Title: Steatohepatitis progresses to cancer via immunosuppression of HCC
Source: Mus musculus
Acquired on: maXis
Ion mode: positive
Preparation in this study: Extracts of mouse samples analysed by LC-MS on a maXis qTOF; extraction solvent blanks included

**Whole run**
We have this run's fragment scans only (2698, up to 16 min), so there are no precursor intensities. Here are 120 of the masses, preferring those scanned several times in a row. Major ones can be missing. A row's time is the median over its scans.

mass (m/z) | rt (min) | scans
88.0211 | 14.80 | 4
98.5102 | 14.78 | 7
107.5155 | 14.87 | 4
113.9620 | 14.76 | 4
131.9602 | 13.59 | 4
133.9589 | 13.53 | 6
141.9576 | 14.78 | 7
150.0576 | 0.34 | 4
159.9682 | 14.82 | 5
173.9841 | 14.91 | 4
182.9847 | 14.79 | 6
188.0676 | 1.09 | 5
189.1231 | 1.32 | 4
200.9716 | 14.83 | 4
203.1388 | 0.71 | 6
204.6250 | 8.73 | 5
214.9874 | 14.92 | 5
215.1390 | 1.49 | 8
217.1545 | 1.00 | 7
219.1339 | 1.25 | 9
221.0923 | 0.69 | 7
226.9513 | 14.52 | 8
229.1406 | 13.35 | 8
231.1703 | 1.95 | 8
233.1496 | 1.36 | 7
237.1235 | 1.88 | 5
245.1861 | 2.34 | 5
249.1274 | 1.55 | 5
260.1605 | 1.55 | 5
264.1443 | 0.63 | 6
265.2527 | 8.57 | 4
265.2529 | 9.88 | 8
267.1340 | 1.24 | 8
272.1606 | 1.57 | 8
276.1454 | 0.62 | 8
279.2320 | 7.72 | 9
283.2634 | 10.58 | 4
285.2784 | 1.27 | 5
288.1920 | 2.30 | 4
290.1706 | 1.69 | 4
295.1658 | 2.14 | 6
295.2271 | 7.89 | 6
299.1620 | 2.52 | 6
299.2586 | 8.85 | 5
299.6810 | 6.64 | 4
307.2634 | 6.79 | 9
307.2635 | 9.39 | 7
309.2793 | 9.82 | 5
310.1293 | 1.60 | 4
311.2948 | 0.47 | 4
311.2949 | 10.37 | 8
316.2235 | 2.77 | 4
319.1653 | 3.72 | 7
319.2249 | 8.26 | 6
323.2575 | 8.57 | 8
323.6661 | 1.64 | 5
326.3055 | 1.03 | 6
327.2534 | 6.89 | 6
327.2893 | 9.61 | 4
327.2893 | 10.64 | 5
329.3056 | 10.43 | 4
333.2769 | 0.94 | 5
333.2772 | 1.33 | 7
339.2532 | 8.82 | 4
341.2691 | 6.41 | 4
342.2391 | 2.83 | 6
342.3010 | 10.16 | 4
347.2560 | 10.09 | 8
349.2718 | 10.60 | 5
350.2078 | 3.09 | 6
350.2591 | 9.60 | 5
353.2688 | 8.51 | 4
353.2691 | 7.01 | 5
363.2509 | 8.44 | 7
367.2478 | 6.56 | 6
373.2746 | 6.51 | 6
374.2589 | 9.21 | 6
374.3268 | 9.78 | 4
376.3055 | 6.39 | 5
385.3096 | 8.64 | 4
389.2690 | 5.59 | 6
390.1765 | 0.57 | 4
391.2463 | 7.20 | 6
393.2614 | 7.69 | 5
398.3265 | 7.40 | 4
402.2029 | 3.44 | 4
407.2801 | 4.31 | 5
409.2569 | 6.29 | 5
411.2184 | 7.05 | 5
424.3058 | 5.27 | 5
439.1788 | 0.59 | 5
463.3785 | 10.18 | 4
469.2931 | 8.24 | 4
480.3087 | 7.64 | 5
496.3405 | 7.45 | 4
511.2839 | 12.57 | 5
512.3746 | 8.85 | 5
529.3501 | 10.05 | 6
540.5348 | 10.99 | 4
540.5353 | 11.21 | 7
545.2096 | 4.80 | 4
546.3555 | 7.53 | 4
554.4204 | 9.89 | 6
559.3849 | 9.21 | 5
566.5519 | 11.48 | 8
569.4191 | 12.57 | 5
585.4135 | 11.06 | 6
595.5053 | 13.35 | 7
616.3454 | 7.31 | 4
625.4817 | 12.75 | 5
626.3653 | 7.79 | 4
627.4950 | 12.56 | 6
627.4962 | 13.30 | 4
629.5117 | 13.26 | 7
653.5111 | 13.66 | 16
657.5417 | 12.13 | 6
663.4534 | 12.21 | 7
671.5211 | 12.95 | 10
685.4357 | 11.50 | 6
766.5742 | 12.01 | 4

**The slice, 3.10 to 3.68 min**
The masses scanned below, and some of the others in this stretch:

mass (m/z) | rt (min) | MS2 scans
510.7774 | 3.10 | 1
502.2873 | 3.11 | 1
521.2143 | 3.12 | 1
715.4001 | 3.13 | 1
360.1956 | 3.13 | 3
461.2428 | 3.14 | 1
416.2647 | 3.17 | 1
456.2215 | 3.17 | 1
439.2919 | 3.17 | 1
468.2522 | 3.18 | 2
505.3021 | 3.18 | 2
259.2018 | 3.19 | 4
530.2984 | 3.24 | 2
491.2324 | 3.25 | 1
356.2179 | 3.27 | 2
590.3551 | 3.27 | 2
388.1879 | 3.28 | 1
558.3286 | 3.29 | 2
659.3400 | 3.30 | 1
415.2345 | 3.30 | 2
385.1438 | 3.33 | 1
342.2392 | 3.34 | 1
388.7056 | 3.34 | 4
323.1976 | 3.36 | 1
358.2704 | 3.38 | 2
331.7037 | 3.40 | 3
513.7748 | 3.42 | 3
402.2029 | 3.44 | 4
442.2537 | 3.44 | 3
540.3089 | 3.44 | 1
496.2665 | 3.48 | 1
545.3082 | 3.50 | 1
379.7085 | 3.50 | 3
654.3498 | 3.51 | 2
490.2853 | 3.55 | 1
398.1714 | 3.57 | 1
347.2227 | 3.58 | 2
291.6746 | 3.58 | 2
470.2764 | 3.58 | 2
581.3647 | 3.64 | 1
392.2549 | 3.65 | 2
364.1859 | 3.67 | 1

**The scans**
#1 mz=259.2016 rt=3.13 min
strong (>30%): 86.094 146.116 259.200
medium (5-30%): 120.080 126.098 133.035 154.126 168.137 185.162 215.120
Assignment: Tentative composition C13H27N2O3+. This scan alone may not settle the call.

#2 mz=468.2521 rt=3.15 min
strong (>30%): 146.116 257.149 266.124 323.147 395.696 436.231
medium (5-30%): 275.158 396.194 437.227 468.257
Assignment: Formula: undetermined. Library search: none.

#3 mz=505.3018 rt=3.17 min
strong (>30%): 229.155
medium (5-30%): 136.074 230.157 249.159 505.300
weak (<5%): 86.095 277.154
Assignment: [M+H]+ of C26H40N4O6; a weak lead is CCC(C)C(NC(=O)C1CCCN1C(=O)C(NC(=O)C(N)Cc1ccc(O)cc1)C(C)CC)C(=O)O or something close to it. Estimated probability 0.53. Class: Polypeptides.
Possible structures for C26H40N4O6 [M+H]+ (probability):
  38% CCC(C)C(NC(=O)C1CCCN1C(=O)C(NC(=O)C(N)Cc1ccc(O)cc1)C(C)CC)C(=O)O
  3% CCC(C)C(NC(=O)C1CCCN1C(=O)C(CC(C)C)NC(=O)C(N)Cc1ccc(O)cc1)C(=O)O (in silico)
  3% CCC(C)C(NC(=O)C(N)Cc1ccc(O)cc1)C(=O)N1CCCC1C(=O)NC(CC(C)C)C(=O)O (in silico)
  56% other
Assigned peaks:
  m/z 505.300 C26H41N4O6+ precursor
  m/z 249.159 C14H21N2O2+
  m/z 229.155 C11H21N2O3+
  m/z 136.074 C6H8N4+•

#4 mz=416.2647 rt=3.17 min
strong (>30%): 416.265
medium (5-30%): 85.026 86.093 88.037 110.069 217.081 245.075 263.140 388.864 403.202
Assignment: Formula: undetermined. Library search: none.

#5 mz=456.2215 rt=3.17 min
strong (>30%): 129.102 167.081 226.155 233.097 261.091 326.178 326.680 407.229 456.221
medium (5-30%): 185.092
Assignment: Low-mass fragments fit 167.081 C8H11N2O2+. Formula: undetermined. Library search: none.

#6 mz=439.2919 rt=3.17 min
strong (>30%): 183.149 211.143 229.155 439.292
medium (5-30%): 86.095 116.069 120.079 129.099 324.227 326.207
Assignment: Likely formula C22H38N4O5 ([M+H]+, ion C22H39N4O5+). Estimated probability 0.95. Class: Polypeptides.
Possible structures for C22H38N4O5 [M+H]+ (probability):
  7% CCC(C)C(N)C(=O)N1CCCC1C(=O)NC(CC(C)C)C(=O)N1CCCC1C(=O)O (in silico)
  6% CC(C)CC(N)C(=O)N1CCCC1C(=O)NC(CC(C)C)C(=O)N1CCCC1C(=O)O (in silico)
  4% CCC(C)C(NC(=O)C1CCCN1C(=O)C(N)CC(C)C)C(=O)N1CCCC1C(=O)O (in silico)
  83% other
Assigned peaks:
  m/z 439.292 C22H39N4O5+ precursor
  m/z 326.207 C16H28N3O4+
  m/z 324.227 C17H30N3O3+
  m/z 229.155 C11H21N2O3+
  m/z 211.143 C11H19N2O2+
  m/z 183.149 C10H19N2O+
  m/z 120.079 C8H10N+

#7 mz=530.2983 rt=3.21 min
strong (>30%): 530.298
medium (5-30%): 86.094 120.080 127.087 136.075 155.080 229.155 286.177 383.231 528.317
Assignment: Composition C27H40N5O6+; not identified further. This scan alone may not settle the call.

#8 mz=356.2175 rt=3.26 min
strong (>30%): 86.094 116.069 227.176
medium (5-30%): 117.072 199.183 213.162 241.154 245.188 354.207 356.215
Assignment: Tentative composition C17H30N3O5+. This scan alone may not settle the call.

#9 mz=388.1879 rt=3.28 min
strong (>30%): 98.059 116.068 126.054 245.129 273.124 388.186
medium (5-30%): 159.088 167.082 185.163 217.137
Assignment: Tentative composition C20H26N3O5+. This scan alone may not settle the call.

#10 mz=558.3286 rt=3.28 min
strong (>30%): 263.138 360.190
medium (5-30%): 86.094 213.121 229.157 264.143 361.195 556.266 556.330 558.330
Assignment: Tentative composition C29H44N5O6+. Estimated probability 0.89.
Possible structures for C29H43N5O6 [M+H]+ (probability):
  10% CC(C)C(N)C(=O)NC(C(=O)N1CCCC1C(=O)N1CCCC1C(=O)NC(Cc1ccccc1)C(=O)O)C(C)C
  90% other
Assigned peaks:
  m/z 558.330 C29H44N5O6+ precursor
  m/z 360.190 C19H26N3O4+
  m/z 263.138 C14H19N2O3+

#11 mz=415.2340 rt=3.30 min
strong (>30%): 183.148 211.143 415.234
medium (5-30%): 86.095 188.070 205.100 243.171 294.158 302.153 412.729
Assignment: Tentative composition C22H31N4O4+. Estimated probability 0.60.
Possible structures for C22H30N4O4 [M+H]+ (probability):
  16% CCC(C)C(NC(=O)C1CCCN1)C(=O)NC(Cc1c[nH]c2ccccc12)C(=O)O
  13% CC(C)CC(NC(=O)C1CCCN1)C(=O)NC(Cc1c[nH]c2ccccc12)C(=O)O
  71% other
Assigned peaks:
  m/z 415.234 C22H31N4O4+ precursor
  m/z 302.153 C21H20NO+
  m/z 294.158 C18H20N3O+
  m/z 211.143 C11H19N2O2+
  m/z 205.100 C16H13+
  m/z 188.070 C11H10NO2+
  m/z 183.148 C10H19N2O+

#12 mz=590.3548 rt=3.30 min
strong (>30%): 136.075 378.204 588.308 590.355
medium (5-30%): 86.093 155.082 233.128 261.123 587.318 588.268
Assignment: Tentative composition C30H48N5O7+. Estimated probability 0.67.
Possible structures for C30H47N5O7 [M+H]+ (probability):
  9% CC(C)CC(N)C(=O)NC(C(=O)N1CCCC1C(=O)NC(Cc1ccc(O)cc1)C(=O)NC(C(=O)O)C(C)C)C(C)C (in silico)
  4% CC(C)CC(N)C(=O)NC(C(=O)NC(C(=O)NC(Cc1ccc(O)cc1)C(=O)N1CCCC1C(=O)O)C(C)C)C(C)C
  87% other
Assigned peaks:
  m/z 590.355 C30H48N5O7+ precursor
  m/z 378.204 C21H30O6+•
  m/z 261.123 C14H17N2O3+
  m/z 233.128 C13H17N2O2+
  m/z 136.075 C8H10NO+

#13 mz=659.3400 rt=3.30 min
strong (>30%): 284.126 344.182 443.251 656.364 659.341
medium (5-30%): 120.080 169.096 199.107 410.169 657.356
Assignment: Tentative composition C32H47N6O9+. Estimated probability 0.57.
Assigned peaks:
  m/z 659.341 C32H47N6O9+ precursor
  m/z 443.251 C25H35N2O5+
  m/z 410.169 C22H24N3O5+
  m/z 199.107 C9H15N2O3+
  m/z 169.096 C8H13N2O2+
  m/z 120.080 C8H10N+

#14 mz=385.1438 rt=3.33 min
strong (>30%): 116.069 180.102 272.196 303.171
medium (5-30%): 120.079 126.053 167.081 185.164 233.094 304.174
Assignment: Tentative composition C17H25N2O6S+. This scan alone may not settle the call. Estimated probability 0.73.
Assigned peaks:
  m/z 303.171 C17H23N2O3+ (H2O3S lost)
  m/z 233.094 C9H17N2O3S+
  m/z 185.164 C10H21N2O+
  m/z 180.102 C10H14NO2+
  m/z 167.081 C8H11N2O2+
  m/z 116.069 C5H10NO2+

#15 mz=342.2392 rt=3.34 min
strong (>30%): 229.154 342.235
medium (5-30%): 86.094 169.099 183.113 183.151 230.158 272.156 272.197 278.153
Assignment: Formula: undetermined. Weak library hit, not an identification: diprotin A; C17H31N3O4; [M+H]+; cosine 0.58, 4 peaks.

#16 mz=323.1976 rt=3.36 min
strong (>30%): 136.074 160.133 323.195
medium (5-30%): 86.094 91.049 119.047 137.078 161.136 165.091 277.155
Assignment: Losses from the precursor: C2H6O to 277.155. Low-mass fragments fit 165.091 C10H13O2+, 160.133 C8H18NO2+. Formula: undetermined. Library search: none.

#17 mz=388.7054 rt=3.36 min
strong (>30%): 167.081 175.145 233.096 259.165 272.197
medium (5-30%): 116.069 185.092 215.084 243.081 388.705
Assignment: Low-mass fragments fit 167.081 C8H11N2O2+. Formula: undetermined. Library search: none.

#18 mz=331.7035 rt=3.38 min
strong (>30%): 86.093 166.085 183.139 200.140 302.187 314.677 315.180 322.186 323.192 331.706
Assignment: Losses from the precursor: NH3 to 314.677. Formula: undetermined. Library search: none.

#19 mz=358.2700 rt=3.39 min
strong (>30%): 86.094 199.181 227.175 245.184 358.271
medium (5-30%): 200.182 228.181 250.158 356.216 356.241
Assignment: Composition C18H36N3O4+; not identified further. This scan alone may not settle the call.

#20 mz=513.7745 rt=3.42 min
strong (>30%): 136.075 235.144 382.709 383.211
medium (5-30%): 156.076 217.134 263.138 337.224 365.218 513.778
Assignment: Low-mass fragments fit 156.076 C6H10N3O2+. Formula: undetermined. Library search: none.

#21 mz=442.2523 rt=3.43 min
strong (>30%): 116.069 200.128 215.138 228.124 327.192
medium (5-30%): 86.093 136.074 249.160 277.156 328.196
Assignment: [M+H]+ of C21H35N3O7; a weak lead is COC(=O)CCC(=O)NC(CC(C)C)C(=O)NC(C(=O)N1CCCC1C(=O)O)C(C)C or something close to it. Estimated probability 0.52.
Possible structures for C21H35N3O7 [M+H]+ (probability):
  11% COC(=O)CCC(=O)NC(CC(C)C)C(=O)NC(C(=O)N1CCCC1C(=O)O)C(C)C
  3% CC(C)CC(NC(=O)CCCC(=O)O)C(=O)NC(C(=O)N1CCCC1C(=O)O)C(C)C (in silico)
  86% other
Assigned peaks:
  m/z 327.192 C16H27N2O5+
  m/z 277.156 C18H19N3+•
  m/z 249.160 C14H21N2O2+
  m/z 228.124 C14H16N2O+•
  m/z 215.138 C10H19N2O3+
  m/z 200.128 C10H18NO3+

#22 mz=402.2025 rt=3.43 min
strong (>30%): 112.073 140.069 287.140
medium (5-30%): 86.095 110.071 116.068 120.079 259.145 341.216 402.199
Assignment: Likely formula C21H27N3O5 ([M+H]+, ion C21H28N3O5+). This scan alone may not settle the call. Estimated probability 0.77.
Assigned peaks:
  m/z 402.199 C21H28N3O5+ precursor
  m/z 287.140 C19H17N3+•
  m/z 140.069 C7H10NO2+
  m/z 110.071 C5H8N3+

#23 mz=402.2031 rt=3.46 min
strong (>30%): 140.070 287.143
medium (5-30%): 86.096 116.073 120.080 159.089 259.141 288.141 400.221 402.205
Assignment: Tentative composition C21H28N3O5+. Estimated probability 0.58.
Possible structures for C21H27N3O5 [M+H]+ (probability):
  11% CC(=O)N1CCCC1C(=O)NC(Cc1ccccc1)C(=O)N1CCCC1C(=O)O (in silico)
  89% other
Assigned peaks:
  m/z 402.205 C21H28N3O5+ precursor
  m/z 140.070 C7H10NO2+
  m/z 120.080 C8H10N+
  m/z 86.096 C5H12N+

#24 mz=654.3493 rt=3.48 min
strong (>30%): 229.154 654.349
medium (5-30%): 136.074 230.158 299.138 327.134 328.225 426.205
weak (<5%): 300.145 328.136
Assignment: Likely formula C34H47N5O8 ([M+H]+, ion C34H48N5O8+). Estimated probability 0.96. Class: Carboxylic acids and derivatives.
Possible structures for C34H47N5O8 [M+H]+ (probability):
  18% CC(C)CC(NC(=O)C1CCCN1C(=O)C(NC(=O)C(Cc1ccc(O)cc1)NC(=O)C(N)Cc1ccc(O)cc1)C(C)C)C(=O)O
  3% CCC(C)C(NC(=O)C1CCCN1C(=O)C(NC(=O)C(Cc1ccc(O)cc1)NC(=O)C(N)Cc1ccc(O)cc1)C(C)C)C(=O)O (in silico)
  79% other
Assigned peaks:
  m/z 654.349 C34H48N5O8+ precursor
  m/z 327.134 C18H19N2O4+
  m/z 299.138 C17H19N2O3+
  m/z 229.154 C11H21N2O3+
  m/z 136.074 C6H8N4+•

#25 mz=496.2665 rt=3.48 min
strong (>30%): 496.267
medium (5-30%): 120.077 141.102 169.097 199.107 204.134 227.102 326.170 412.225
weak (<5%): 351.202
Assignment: Low-mass fragments fit 169.097 C8H13N2O2+, 141.102 C7H13N2O+. Formula: undetermined. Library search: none.

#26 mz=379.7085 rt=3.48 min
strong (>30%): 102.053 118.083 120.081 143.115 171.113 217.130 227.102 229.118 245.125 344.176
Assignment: Low-mass fragments fit 120.081 C8H10N+. Formula: undetermined. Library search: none.

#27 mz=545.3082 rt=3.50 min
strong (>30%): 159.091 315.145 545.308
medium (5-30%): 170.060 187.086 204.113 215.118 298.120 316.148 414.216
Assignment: Likely formula C27H40N6O6 ([M+H]+, ion C27H41N6O6+). Estimated probability 0.87.
Possible structures for C27H40N6O6 [M+H]+ (probability):
  12% CC(C)CC(NC(=O)C(NC(=O)C(CCC(N)=O)NC(=O)C(N)Cc1c[nH]c2ccccc12)C(C)C)C(=O)O (in silico)
  7% CCC(C)C(NC(=O)C(NC(=O)C(CCC(N)=O)NC(=O)C(N)Cc1c[nH]c2ccccc12)C(C)C)C(=O)O (in silico)
  81% other
Assigned peaks:
  m/z 545.308 C27H41N6O6+ precursor
  m/z 414.216 C26H28N3O2+
  m/z 315.145 C16H19N4O3+
  m/z 215.118 C13H15N2O+
  m/z 204.113 C11H14N3O+
  m/z 187.086 C11H11N2O+
  m/z 170.060 C11H8NO+
  m/z 159.091 C10H11N2+

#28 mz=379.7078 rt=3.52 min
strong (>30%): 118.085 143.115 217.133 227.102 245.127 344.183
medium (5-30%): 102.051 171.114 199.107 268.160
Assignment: Formula: undetermined. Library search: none.

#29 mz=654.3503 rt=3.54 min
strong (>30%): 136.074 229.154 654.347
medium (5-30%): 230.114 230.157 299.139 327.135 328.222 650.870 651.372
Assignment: Tentative composition C34H48N5O8+. Estimated probability 0.83.
Possible structures for C34H47N5O8 [M+H]+ (probability):
  31% CC(C)CC(NC(=O)C1CCCN1C(=O)C(NC(=O)C(Cc1ccc(O)cc1)NC(=O)C(N)Cc1ccc(O)cc1)C(C)C)C(=O)O
  69% other
Assigned peaks:
  m/z 654.347 C34H48N5O8+ precursor
  m/z 328.222 C16H30N3O4+
  m/z 327.135 C21H17N3O+•
  m/z 299.139 C17H19N2O3+
  m/z 229.154 C11H21N2O3+
  m/z 136.074 C8H10NO+

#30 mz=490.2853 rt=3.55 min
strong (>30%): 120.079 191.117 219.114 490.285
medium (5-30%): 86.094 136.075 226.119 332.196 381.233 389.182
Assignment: Tentative composition C21H40N5O8+. This spectrum alone may not be enough to confirm it.

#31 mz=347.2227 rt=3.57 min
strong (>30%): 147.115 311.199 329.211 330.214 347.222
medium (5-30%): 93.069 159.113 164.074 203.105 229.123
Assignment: Tentative composition C21H31O4+.

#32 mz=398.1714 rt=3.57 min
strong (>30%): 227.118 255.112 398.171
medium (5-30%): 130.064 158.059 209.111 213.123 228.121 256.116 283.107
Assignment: Likely formula C21H23N3O5 ([M+H]+, ion C21H24N3O5+). Estimated probability 0.83.
Possible structures for C21H23N3O5 [M+H]+ (probability):
  21% O=C(Cc1c[nH]c2ccccc12)C(=O)N1CCCC1C(=O)N1CCCC1C(=O)O (in silico)
  79% other
Assigned peaks:
  m/z 398.171 C21H24N3O5+ precursor
  m/z 283.107 C16H15N2O3+
  m/z 255.112 C15H15N2O2+
  m/z 227.118 C14H15N2O+
  m/z 213.123 C10H17N2O3+
  m/z 158.059 C10H8NO+
  m/z 130.064 C9H8N+

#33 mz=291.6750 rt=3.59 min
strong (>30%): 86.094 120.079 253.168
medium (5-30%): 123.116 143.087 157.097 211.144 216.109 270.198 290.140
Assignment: Formula: undetermined. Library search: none.

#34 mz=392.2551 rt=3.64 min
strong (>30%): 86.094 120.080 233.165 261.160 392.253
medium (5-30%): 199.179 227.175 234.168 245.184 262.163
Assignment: Composition C21H34N3O4+; not identified further. Estimated probability 1.00. Class: Polypeptides.
Assigned peaks:
  m/z 392.253 C21H34N3O4+ precursor
  m/z 233.165 C14H21N2O+
  m/z 227.175 C12H23N2O2+
  m/z 199.179 C11H23N2O+
  m/z 120.080 C8H10N+

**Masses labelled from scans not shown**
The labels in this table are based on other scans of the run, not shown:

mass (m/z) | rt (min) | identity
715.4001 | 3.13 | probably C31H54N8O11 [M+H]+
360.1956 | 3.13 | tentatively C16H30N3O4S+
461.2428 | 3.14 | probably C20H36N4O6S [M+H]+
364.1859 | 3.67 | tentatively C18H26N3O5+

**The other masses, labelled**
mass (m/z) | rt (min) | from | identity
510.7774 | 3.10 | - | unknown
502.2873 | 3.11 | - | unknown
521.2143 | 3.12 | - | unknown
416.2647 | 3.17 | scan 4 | unknown
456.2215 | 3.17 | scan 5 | unknown
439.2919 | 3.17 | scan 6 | probably C22H38N4O5 [M+H]+
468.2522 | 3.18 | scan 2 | unknown
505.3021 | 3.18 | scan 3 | tentatively CCC(C)C(NC(=O)C1CCCN1C(=O)C(NC(=O)C(N)Cc1ccc(O)cc1)C(C)CC)C(=O)O or an isomer, C26H40N4O6 [M+H]+
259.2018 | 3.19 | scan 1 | tentatively C13H27N2O3+
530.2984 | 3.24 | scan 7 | probably C27H40N5O6+
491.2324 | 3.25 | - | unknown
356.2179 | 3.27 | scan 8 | tentatively C17H30N3O5+
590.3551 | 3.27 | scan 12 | tentatively C30H48N5O7+
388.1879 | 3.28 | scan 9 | tentatively C20H26N3O5+
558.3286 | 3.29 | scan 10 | tentatively C29H44N5O6+
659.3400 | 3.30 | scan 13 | tentatively C32H47N6O9+
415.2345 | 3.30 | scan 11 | tentatively C22H31N4O4+
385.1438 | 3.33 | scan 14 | tentatively C17H25N2O6S+
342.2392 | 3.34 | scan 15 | unknown
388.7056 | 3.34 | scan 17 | unknown
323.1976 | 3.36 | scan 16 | unknown
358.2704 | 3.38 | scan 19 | probably C18H36N3O4+
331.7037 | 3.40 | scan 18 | unknown
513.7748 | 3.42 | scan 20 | unknown
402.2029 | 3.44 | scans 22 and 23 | probably C21H27N3O5 [M+H]+
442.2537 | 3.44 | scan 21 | tentatively COC(=O)CCC(=O)NC(CC(C)C)C(=O)NC(C(=O)N1CCCC1C(=O)O)C(C)C or an isomer, C21H35N3O7 [M+H]+
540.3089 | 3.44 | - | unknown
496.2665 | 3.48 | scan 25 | unknown
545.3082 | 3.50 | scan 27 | probably C27H40N6O6 [M+H]+
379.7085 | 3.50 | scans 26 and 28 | unknown
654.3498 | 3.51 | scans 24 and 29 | probably C34H47N5O8 [M+H]+
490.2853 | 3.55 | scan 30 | tentatively C21H40N5O8+
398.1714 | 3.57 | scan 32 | probably C21H23N3O5 [M+H]+
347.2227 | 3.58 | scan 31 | tentatively C21H31O4+
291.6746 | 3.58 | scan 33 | unknown
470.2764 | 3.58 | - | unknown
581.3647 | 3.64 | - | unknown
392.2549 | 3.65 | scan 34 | C21H34N3O4+